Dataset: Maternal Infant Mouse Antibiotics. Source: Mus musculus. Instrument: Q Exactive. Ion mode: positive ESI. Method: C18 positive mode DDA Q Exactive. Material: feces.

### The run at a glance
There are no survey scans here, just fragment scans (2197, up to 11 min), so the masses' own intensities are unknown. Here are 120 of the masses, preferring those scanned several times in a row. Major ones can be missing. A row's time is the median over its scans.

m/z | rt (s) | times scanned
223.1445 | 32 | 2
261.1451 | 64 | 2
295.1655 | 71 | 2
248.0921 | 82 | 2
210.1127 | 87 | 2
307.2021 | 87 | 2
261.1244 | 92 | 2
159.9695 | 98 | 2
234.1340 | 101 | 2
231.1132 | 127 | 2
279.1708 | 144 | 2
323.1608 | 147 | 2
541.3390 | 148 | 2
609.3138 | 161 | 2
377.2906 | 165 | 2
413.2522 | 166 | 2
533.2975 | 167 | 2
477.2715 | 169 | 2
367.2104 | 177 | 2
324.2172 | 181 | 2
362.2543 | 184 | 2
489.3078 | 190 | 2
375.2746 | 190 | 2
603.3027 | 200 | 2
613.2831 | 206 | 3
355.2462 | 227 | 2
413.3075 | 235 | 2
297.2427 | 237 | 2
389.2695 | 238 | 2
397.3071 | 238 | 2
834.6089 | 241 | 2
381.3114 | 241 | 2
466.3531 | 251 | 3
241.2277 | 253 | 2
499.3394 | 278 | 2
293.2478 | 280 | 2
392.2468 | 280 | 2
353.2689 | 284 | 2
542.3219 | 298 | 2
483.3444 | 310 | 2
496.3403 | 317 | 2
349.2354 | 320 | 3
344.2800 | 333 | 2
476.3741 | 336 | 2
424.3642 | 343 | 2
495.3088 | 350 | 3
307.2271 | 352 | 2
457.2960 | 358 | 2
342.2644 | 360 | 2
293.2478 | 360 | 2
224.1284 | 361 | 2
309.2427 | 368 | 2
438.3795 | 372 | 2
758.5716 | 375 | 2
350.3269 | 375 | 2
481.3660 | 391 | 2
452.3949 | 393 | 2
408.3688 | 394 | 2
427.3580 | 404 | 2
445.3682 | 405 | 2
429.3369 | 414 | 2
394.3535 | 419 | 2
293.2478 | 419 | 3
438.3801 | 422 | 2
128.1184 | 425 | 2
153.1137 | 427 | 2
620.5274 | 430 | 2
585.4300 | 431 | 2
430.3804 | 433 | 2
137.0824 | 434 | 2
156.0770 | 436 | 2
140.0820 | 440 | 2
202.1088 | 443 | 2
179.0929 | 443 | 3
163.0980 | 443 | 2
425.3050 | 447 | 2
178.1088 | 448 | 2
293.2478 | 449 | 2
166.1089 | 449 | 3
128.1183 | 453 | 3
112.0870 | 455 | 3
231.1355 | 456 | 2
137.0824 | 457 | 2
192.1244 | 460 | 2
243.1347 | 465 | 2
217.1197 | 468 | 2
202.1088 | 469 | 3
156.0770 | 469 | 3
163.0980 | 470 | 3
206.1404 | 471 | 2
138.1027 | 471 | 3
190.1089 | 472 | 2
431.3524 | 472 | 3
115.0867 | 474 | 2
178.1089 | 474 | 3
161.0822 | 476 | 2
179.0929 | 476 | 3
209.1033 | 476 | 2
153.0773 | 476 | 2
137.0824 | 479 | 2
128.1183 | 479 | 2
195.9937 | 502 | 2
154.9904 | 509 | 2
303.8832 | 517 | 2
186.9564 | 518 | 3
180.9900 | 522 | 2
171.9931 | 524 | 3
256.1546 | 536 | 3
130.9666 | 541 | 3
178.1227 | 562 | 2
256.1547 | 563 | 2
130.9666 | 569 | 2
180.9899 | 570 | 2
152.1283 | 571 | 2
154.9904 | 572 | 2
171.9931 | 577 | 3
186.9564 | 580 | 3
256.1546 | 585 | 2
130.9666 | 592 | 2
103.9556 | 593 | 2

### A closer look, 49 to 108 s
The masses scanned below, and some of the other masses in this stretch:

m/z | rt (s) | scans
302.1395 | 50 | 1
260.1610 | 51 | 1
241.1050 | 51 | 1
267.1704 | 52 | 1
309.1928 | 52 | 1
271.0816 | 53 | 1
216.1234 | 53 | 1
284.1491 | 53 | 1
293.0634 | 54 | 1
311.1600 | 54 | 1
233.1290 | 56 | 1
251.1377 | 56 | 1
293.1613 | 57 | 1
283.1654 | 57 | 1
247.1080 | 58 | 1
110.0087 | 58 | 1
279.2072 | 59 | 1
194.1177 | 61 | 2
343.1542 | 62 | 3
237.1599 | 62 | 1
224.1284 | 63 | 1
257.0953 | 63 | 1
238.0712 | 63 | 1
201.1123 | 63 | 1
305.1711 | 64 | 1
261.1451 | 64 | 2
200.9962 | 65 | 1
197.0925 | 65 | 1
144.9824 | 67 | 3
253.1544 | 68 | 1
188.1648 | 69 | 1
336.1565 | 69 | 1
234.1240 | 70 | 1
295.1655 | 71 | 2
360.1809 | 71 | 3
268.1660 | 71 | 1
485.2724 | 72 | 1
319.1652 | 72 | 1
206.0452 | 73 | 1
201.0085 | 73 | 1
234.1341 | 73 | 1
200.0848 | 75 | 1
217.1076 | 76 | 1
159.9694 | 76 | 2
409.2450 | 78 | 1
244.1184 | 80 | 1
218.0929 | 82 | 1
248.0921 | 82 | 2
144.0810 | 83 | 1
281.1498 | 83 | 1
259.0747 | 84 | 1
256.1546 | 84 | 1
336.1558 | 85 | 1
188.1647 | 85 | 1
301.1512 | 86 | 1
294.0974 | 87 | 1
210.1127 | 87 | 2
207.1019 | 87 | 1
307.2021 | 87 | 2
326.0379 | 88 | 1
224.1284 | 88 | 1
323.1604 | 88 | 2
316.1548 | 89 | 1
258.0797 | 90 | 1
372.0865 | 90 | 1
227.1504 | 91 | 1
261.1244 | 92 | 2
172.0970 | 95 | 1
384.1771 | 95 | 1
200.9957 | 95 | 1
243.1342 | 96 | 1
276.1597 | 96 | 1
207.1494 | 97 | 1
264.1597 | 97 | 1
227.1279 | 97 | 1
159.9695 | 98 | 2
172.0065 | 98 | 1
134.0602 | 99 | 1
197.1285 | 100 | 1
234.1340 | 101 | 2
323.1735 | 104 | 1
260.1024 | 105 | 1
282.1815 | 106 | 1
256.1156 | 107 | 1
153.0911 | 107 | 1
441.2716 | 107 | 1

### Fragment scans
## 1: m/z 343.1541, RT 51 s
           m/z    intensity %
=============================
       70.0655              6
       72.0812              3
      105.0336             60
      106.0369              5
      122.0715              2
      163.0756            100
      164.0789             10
Tentatively Di(propylene glycol) dibenzoate, CC(COCC(C)OC(=O)c1ccccc1)OC(=O)c1ccccc1 (C20H22O5, [M+H]+).
Ranked candidates for C20H22O5 [M+H]+:
Di(propylene glycol) dibenzoate, CC(COCC(C)OC(=O)c1ccccc1)OC(=O)c1ccccc1 0.61
2-(2-benzoyloxypropoxy)propyl benzoate, CC(COC(=O)c1ccccc1)OCC(C)OC(=O)c1ccccc1 0.11
3-(3-benzoyloxypropoxy)propyl benzoate, O=C(OCCCOCCCOC(=O)c1ccccc1)c1ccccc1 0.10
2-(1-benzoyloxypropan-2-yloxy)propyl benzoate, CC(COC(=O)c1ccccc1)OC(C)COC(=O)c1ccccc1 0.09
none of these 0.09
Peaks:
105.0336 C7H5O+
163.0756 C10H11O2+

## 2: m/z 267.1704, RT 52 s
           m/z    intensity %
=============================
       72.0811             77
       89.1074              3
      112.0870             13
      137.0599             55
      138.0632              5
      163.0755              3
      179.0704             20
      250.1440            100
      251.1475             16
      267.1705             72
Ion formula C14H23N2O3+; adduct and structure open.
Peaks:
72.0811 C4H10N+
137.0599 C8H9O2+
179.0704 C10H11O3+
250.1440 C14H20NO3+
267.1705 precursor

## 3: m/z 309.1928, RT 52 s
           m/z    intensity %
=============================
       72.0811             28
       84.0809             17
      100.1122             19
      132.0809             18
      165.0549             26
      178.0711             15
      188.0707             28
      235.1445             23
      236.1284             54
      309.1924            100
C15H25N4O3+ fits the precursor's mass; [M+H]+ of C15H24N4O3. Structure not assigned.
Peaks:
72.0811 C4H10N+
84.0809 C5H10N+
100.1122 C6H14N+
132.0809 C9H10N+
165.0549 C9H9O3+
235.1445 C13H19N2O2+
236.1284 C13H18NO3+
309.1924 precursor

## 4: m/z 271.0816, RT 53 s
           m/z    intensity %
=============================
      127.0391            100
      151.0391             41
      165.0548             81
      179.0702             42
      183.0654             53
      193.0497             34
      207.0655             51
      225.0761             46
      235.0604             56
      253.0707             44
Level 4: C12H14O7 | [M+H]+.
Peaks:
127.0391 C6H7O3+
151.0391 C8H7O3+
165.0548 C9H9O3+
179.0702 C10H11O3+
183.0654 C9H11O4+
193.0497 C10H9O4+
207.0655 C11H11O4+
225.0761 C11H13O5+
235.0604 C12H11O5+
253.0707 C12H13O6+

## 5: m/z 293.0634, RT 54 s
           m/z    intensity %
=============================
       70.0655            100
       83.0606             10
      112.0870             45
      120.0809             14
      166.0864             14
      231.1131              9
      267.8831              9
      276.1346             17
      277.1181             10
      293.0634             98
Elutes with scan 4, and the two masses fit one molecule, C12H14O7, as [M+H]+ there and [M+Na]+ here. From this scan alone: By mass alone: 112.0870 C5H10N3+, 83.0606 C4H7N2+, 70.0655 C4H8N+. No formula scored well. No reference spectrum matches.

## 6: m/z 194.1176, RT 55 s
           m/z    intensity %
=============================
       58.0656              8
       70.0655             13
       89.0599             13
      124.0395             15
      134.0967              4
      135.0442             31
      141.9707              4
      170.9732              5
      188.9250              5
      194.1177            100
Ion C11H16NO2+, likely [M+H]+ of C11H15NO2; structure open.
Peaks:
58.0656 C3H8N+
70.0655 C4H8N+
124.0395 C6H6NO2+
134.0967 C9H12N+
135.0442 C8H7O2+
194.1177 precursor

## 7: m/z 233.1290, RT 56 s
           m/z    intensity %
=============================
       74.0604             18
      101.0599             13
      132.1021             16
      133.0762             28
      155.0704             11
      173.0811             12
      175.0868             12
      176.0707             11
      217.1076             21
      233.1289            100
Ion formula C13H17N2O2+; adduct and structure open. May be an in-source fragment.
Peaks:
74.0604 C3H8NO+
101.0599 C5H9O2+
133.0762 C8H9N2+
175.0868 C10H11N2O+
176.0707 C10H10NO2+
233.1289 precursor

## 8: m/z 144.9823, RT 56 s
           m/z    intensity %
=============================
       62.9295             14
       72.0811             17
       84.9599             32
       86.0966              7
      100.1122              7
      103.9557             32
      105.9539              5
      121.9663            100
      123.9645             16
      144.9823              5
Reads as inorganic or metal-containing ion.

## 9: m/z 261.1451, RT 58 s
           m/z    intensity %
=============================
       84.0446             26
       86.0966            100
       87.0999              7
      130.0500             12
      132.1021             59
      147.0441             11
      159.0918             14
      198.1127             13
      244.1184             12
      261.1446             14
C11H20N2O5, [M+H]+: gamma-Glutamylleucine or an isomer (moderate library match). CC(C)CC(N=C(O)CCC(N)C(=O)O)C(=O)O.
Peaks:
84.0446 C4H6NO+
86.0966 C5H12N+
130.0500 C5H8NO3+
132.1021 C6H14NO2+
198.1127 C10H16NO3+
244.1184 C11H18NO5+
261.1446 precursor

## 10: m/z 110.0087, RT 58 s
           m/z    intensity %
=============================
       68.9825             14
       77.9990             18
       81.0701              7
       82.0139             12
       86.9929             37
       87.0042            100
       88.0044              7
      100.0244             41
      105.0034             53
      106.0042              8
Likely magnesium adduct ion: MgC3H4NO2+.

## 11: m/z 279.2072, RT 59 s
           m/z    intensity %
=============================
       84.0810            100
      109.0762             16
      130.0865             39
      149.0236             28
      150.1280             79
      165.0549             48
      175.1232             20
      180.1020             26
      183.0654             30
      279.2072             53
By mass alone: 150.1280 C10H16N+, 130.0865 C6H12NO2+, 109.0762 C6H9N2+, 84.0810 C5H10N+. No formula scored well. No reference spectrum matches.

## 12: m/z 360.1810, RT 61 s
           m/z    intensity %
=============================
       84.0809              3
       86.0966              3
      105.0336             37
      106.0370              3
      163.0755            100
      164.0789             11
Tentatively Di(propylene glycol) dibenzoate, CC(COCC(C)OC(=O)c1ccccc1)OC(=O)c1ccccc1 (C20H22O5, [M+NH4]+).
Ranked candidates for C20H22O5 [M+NH4]+:
Di(propylene glycol) dibenzoate, CC(COCC(C)OC(=O)c1ccccc1)OC(=O)c1ccccc1 0.63
2-(2-benzoyloxypropoxy)propyl benzoate, CC(COC(=O)c1ccccc1)OCC(C)OC(=O)c1ccccc1 0.14
2-(1-benzoyloxypropan-2-yloxy)propyl benzoate, CC(COC(=O)c1ccccc1)OC(C)COC(=O)c1ccccc1 0.06
3-(3-benzoyloxypropoxy)propyl benzoate, O=C(OCCCOCCCOC(=O)c1ccccc1)c1ccccc1 0.04
none of these 0.13
Peaks:
105.0336 C7H5O+
163.0755 C10H11O2+

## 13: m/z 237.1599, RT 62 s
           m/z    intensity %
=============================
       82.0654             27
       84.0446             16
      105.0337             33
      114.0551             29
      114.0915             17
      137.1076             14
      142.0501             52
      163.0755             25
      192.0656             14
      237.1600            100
Ion formula C13H21N2O2+; adduct and structure open. A better scan would help confirm this.
Ranked candidates for C13H20N2O2 [M+H]+:
N-(4-aminobutyl)-3-(2-hydroxyphenyl)propanamide, NCCCCNC(=O)CCc1ccccc1O 0.13
N-(4-aminobutyl)-3-(4-hydroxyphenyl)propanimidic acid, NCCCCNC(=O)CCc1ccc(O)cc1 0.04
NCCCCNC(=O)C(O)Cc1ccccc1 (in silico) 0.03
none of these 0.80
Peaks:
82.0654 C5H8N+
84.0446 C4H6NO+
105.0337 C7H5O+
114.0551 C5H8NO2+
114.0915 C6H12NO+
137.1076 C8H13N2+
163.0755 C10H11O2+
237.1600 precursor

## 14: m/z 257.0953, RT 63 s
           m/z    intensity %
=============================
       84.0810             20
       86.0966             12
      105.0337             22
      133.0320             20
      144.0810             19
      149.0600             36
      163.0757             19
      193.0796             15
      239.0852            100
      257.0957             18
Ion formula C11H17N2O3S+; adduct and structure open.
Peaks:
84.0810 C5H10N+
86.0966 C5H12N+
105.0337 C7H5O+
133.0320 C5H9O2S+
144.0810 C10H10N+
149.0600 C9H9O2+
163.0757 C10H11O2+
193.0796 C10H13N2S+
239.0852 C11H15N2O2S+
257.0957 precursor

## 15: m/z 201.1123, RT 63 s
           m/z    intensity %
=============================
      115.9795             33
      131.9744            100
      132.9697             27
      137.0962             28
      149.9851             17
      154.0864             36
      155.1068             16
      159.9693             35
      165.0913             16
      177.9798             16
Best ion formula, uncertain: C10H17O4+. Some main peaks are unassigned, so the spectrum may be mixed.

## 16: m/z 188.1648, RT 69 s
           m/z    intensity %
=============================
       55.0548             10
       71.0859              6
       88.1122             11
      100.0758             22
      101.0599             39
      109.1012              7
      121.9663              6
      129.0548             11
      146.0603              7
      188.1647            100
Ion C10H22NO2+, likely [M+H]+ of C10H21NO2; structure open.
Peaks:
55.0548 C4H7+
71.0859 C5H11+
88.1122 C5H14N+
100.0758 C5H10NO+
101.0599 C5H9O2+
109.1012 C8H13+
188.1647 precursor

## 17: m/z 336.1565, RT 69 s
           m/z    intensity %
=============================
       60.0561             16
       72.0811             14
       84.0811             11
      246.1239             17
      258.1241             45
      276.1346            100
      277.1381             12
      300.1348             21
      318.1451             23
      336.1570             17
Best ion formula, uncertain: C16H22N3O5+.
Peaks:
72.0811 C4H10N+
84.0811 C5H10N+
246.1239 C13H16N3O2+
258.1241 C14H16N3O2+
276.1346 C14H18N3O3+
300.1348 C16H18N3O3+
318.1451 C16H20N3O4+
336.1570 precursor

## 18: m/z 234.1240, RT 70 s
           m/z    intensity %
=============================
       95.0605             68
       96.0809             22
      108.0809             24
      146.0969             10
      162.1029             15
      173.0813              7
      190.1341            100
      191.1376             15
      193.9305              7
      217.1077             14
Ion C12H16N3O2+, likely [M+H]+ of C12H15N3O2; structure open.
Ranked candidates for C12H15N3O2 [M+H]+:
Cc1ccc(C)n1C(Cc1cnc[nH]1)C(=O)O 0.36
none of these 0.64
Peaks:
95.0605 C5H7N2+
96.0809 C6H10N+
108.0809 C7H10N+
146.0969 C10H12N+
162.1029 C9H12N3+
190.1341 C11H16N3+

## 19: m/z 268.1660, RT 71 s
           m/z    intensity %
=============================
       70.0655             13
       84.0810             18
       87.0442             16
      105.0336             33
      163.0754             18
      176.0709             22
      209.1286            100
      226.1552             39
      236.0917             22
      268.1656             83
Best ion formula, uncertain: C13H22N3O3+.
Peaks:
70.0655 C4H8N+
84.0810 C5H10N+
87.0442 C4H7O2+
105.0336 C7H5O+
163.0754 C10H11O2+
176.0709 C10H10NO2+
209.1286 C11H17N2O2+
226.1552 C11H20N3O2+
268.1656 precursor

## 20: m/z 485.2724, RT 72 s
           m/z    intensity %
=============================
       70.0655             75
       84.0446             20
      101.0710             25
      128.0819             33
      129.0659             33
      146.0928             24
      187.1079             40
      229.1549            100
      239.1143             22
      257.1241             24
Ion formula C21H37N6O7+; adduct and structure open.
Peaks:
70.0655 C4H8N+
84.0446 C4H6NO+
101.0710 C4H9N2O+
128.0819 C5H10N3O+
129.0659 C5H9N2O2+
146.0928 C5H12N3O2+
187.1079 C8H15N2O3+
229.1549 C11H21N2O3+
239.1143 C10H15N4O3+
257.1241 C10H17N4O4+

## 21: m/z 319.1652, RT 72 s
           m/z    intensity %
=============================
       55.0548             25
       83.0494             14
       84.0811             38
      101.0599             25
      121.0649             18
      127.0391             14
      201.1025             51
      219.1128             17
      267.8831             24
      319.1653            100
Best ion formula, uncertain: C17H23N2O4+. This ion alone may not settle the call.
Peaks:
55.0548 C4H7+
83.0494 C5H7O+
84.0811 C5H10N+
101.0599 C5H9O2+
121.0649 C8H9O+
127.0391 C6H7O3+
201.1025 C12H13N2O+
219.1128 C12H15N2O2+
319.1653 precursor

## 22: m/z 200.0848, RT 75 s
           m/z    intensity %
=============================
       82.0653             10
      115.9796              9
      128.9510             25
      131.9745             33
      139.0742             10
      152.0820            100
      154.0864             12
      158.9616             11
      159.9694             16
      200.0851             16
Ion C8H14N3OS+, likely [M+H]+ of C8H13N3OS; structure open.
Peaks:
82.0653 C5H8N+
152.0820 C7H10N3O+
200.0851 precursor

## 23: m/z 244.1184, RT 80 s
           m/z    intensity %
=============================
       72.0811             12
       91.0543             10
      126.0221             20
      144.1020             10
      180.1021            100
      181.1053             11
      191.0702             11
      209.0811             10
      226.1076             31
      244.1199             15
Best ion formula, uncertain: C11H18NO5+.
Peaks:
72.0811 C4H10N+
91.0543 C7H7+
144.1020 C7H14NO2+
180.1021 C10H14NO2+
191.0702 C11H11O3+
209.0811 C11H13O4+
226.1076 C11H16NO4+
244.1199 precursor

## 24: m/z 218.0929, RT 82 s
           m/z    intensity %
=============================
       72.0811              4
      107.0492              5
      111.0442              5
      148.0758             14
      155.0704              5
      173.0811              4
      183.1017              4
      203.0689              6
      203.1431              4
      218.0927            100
By mass alone: 155.0704 C8H11O3+, 111.0442 C6H7O2+, 107.0492 C7H7O+, 72.0811 C4H10N+. No formula scored well. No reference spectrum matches.

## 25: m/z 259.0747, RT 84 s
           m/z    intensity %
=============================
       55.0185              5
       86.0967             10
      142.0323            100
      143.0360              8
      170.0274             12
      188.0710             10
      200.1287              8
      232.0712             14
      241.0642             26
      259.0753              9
Ion C10H15N2O4S+, likely [M+H]+ of C10H14N2O4S; structure open.
Peaks:
55.0185 C3H3O+
86.0967 C5H12N+
142.0323 C6H8NOS+
170.0274 C7H8NO2S+
241.0642 C10H13N2O3S+
259.0753 precursor

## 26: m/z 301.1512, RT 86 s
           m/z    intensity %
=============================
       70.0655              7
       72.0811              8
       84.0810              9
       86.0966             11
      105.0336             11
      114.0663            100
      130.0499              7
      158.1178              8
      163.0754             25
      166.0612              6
Ion C12H21N4O5+, likely [M+H]+ of C12H20N4O5; structure open.
Peaks:
70.0655 C4H8N+
72.0811 C4H10N+
84.0810 C5H10N+
86.0966 C5H12N+
105.0336 C7H5O+
114.0663 C4H8N3O+
130.0499 C5H8NO3+
158.1178 C8H16NO2+
163.0754 C10H11O2+
166.0612 C7H8N3O2+

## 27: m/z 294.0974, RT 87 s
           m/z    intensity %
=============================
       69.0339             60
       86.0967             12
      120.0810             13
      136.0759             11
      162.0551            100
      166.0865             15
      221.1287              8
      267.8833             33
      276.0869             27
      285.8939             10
Ion C14H16NO6+, likely [M+H]+ of C14H15NO6; structure open.
Peaks:
69.0339 C4H5O+
120.0810 C8H10N+
136.0759 C8H10NO+
162.0551 C9H8NO2+
166.0865 C9H12NO2+
276.0869 C14H14NO5+

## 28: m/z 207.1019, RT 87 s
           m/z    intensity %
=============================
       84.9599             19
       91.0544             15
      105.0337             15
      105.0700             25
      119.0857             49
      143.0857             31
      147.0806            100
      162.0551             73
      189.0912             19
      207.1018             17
Ion formula C12H15O3+; adduct and structure open.
Ranked candidates for C12H14O3 [M+H]+:
CC(=O)C=CC=CC=CC1CCC(=O)O1 (in silico) 0.06
1,5,5a,6,7,8a,9,9a-octahydroazuleno[6,7-b]furan-2,8-dione, O=C1CC2CC3C(=O)CCC3CC=C2O1 0.06
none of these 0.88
Peaks:
91.0544 C7H7+
105.0337 C7H5O+
105.0700 C8H9+
119.0857 C9H11+
143.0857 C11H11+
147.0806 C10H11O+
189.0912 C12H13O2+
207.1018 precursor

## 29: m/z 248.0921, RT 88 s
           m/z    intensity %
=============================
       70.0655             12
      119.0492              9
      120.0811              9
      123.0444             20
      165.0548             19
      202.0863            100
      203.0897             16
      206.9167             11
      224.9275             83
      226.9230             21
Ion C13H14NO4+, likely [M+H]+ of C13H13NO4; structure open.
Ranked candidates for C13H13NO4 [M+H]+:
2-(but-2-ynoylamino)-3-(4-hydroxyphenyl)propanoic acid, CC#CC(=O)NC(Cc1ccc(O)cc1)C(=O)O 0.40
none of these 0.60
Peaks:
70.0655 C4H8N+
119.0492 C8H7O+
120.0811 C8H10N+
123.0444 C7H7O2+
165.0548 C9H9O3+
202.0863 C12H12NO2+

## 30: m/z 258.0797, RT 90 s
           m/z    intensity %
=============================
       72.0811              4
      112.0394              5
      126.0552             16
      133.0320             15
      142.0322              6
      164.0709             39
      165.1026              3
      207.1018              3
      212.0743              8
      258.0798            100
Ion C11H16NO4S+, likely [M+H]+ of C11H15NO4S; structure open.
Peaks:
72.0811 C4H10N+
112.0394 C5H6NO2+
126.0552 C6H8NO2+
133.0320 C5H9O2S+
142.0322 C6H8NOS+
164.0709 C9H10NO2+
212.0743 C10H14NO2S+
258.0798 precursor

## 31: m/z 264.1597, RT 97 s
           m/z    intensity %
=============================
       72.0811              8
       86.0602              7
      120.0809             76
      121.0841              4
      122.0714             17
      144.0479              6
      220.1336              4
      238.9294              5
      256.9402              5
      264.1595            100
Best ion formula, uncertain: C15H22NO3+. This ion alone may not settle the call.
Peaks:
72.0811 C4H10N+
86.0602 C4H8NO+
120.0809 C8H10N+
220.1336 C13H18NO2+
264.1595 precursor

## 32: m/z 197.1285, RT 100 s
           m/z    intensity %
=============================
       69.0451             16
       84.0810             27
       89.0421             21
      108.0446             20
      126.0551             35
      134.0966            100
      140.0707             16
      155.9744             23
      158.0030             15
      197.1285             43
Best ion formula, uncertain: C10H17N2O2+.
Peaks:
69.0451 C3H5N2+
84.0810 C5H10N+
108.0446 C6H6NO+
126.0551 C6H8NO2+
134.0966 C9H12N+
140.0707 C7H10NO2+
197.1285 precursor

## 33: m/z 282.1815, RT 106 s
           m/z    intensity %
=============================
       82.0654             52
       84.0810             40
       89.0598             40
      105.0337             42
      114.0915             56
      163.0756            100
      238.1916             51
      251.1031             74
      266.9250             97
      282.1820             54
Best ion formula, uncertain: C14H24N3O3+.
Peaks:
82.0654 C5H8N+
84.0810 C5H10N+
105.0337 C7H5O+
114.0915 C6H12NO+
163.0756 C10H11O2+
238.1916 C13H24N3O+
282.1820 precursor

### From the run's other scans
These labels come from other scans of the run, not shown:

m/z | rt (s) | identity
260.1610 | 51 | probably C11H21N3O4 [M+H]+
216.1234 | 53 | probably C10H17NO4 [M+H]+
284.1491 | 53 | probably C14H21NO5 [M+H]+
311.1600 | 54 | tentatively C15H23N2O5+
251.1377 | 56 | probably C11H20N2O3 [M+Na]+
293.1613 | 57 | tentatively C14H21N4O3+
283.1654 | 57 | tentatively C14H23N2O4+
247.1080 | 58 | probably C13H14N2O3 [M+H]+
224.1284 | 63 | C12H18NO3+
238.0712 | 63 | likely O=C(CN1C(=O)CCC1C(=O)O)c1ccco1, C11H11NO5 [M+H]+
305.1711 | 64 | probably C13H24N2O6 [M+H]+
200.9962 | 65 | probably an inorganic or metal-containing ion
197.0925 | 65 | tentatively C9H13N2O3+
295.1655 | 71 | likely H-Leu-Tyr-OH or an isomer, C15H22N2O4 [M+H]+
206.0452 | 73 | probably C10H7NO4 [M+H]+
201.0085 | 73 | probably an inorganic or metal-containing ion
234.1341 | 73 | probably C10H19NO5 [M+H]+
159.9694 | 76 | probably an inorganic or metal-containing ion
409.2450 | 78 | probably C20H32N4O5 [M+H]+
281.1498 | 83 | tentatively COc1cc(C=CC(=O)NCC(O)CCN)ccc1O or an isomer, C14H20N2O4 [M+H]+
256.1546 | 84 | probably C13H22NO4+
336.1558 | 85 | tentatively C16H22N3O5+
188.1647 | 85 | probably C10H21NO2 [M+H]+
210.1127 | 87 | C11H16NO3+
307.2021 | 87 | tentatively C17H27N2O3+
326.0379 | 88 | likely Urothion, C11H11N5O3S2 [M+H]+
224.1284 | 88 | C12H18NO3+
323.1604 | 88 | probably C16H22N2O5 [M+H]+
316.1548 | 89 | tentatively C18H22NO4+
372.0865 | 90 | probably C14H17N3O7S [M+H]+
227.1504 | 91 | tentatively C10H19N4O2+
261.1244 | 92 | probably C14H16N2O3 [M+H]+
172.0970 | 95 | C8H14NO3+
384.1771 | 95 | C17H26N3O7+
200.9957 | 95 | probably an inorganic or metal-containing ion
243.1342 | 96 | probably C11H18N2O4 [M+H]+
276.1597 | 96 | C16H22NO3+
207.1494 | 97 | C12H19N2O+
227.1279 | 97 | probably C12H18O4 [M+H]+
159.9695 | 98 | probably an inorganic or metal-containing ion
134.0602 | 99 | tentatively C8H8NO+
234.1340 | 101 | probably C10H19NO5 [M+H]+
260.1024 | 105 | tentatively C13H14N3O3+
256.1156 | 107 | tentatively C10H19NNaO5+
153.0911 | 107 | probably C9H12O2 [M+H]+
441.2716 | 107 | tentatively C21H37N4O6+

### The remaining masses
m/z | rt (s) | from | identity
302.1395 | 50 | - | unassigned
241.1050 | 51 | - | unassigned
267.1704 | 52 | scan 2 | C14H23N2O3+
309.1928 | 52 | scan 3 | probably C15H24N4O3 [M+H]+
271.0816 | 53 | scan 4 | probably C12H14O7 [M+H]+
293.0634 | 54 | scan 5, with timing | probably [M+Na]+ of the molecule that gives 271.0816 (C12H14O7)
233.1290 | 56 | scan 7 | probably C13H17N2O2+
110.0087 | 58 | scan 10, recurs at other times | probably a magnesium adduct ion (perhaps background, or a peak's tail)
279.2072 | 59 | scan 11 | unassigned
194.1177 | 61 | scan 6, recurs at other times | probably C11H15NO2 [M+H]+ (perhaps background, or a peak's tail)
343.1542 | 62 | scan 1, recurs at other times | tentatively Di(propylene glycol) dibenzoate, C20H22O5 [M+H]+, usually a lab contaminant (perhaps background, or a peak's tail)
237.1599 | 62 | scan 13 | probably C13H21N2O2+
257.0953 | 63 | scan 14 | C11H17N2O3S+
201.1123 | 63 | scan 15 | tentatively C10H17O4+ (the spectrum may be mixed)
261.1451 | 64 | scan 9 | tentatively gamma-Glutamylleucine or an isomer, C11H20N2O5 [M+H]+
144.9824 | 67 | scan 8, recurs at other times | probably an inorganic or metal-containing ion (perhaps background, or a peak's tail)
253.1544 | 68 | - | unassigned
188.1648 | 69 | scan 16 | probably C10H21NO2 [M+H]+
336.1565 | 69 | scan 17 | tentatively C16H22N3O5+
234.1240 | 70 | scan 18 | probably C12H15N3O2 [M+H]+
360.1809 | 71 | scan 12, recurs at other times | tentatively Di(propylene glycol) dibenzoate, C20H22O5 [M+NH4]+, usually a lab contaminant (perhaps background, or a peak's tail)
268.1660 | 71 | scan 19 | tentatively C13H22N3O3+
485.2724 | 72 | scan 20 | C21H37N6O7+
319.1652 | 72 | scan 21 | tentatively C17H23N2O4+
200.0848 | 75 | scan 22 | probably C8H13N3OS [M+H]+
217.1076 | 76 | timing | probably [M+H-NH3]+ of the molecule that gives 234.1341 (C10H19NO5)
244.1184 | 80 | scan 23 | tentatively C11H18NO5+
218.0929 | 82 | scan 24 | unassigned
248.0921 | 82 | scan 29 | probably C13H13NO4 [M+H]+
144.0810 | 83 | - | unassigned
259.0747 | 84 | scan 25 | probably C10H14N2O4S [M+H]+
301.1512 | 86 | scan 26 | probably C12H20N4O5 [M+H]+
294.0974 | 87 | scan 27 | probably C14H15NO6 [M+H]+
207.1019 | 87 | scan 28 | C12H15O3+
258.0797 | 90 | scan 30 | probably C11H15NO4S [M+H]+
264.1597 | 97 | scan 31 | tentatively C15H22NO3+
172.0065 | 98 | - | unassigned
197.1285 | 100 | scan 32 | tentatively C10H17N2O2+
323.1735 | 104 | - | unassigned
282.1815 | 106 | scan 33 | tentatively C14H24N3O3+

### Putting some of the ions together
- At 53 s, 2 masses probably come from one molecule, C12H14O7: 271.0816 [M+H]+ and 293.0634 [M+Na]+.
- At 73 s, 2 masses probably come from one molecule, C10H19NO5: 234.1341 [M+H]+ and 217.1076 [M+H-NH3]+.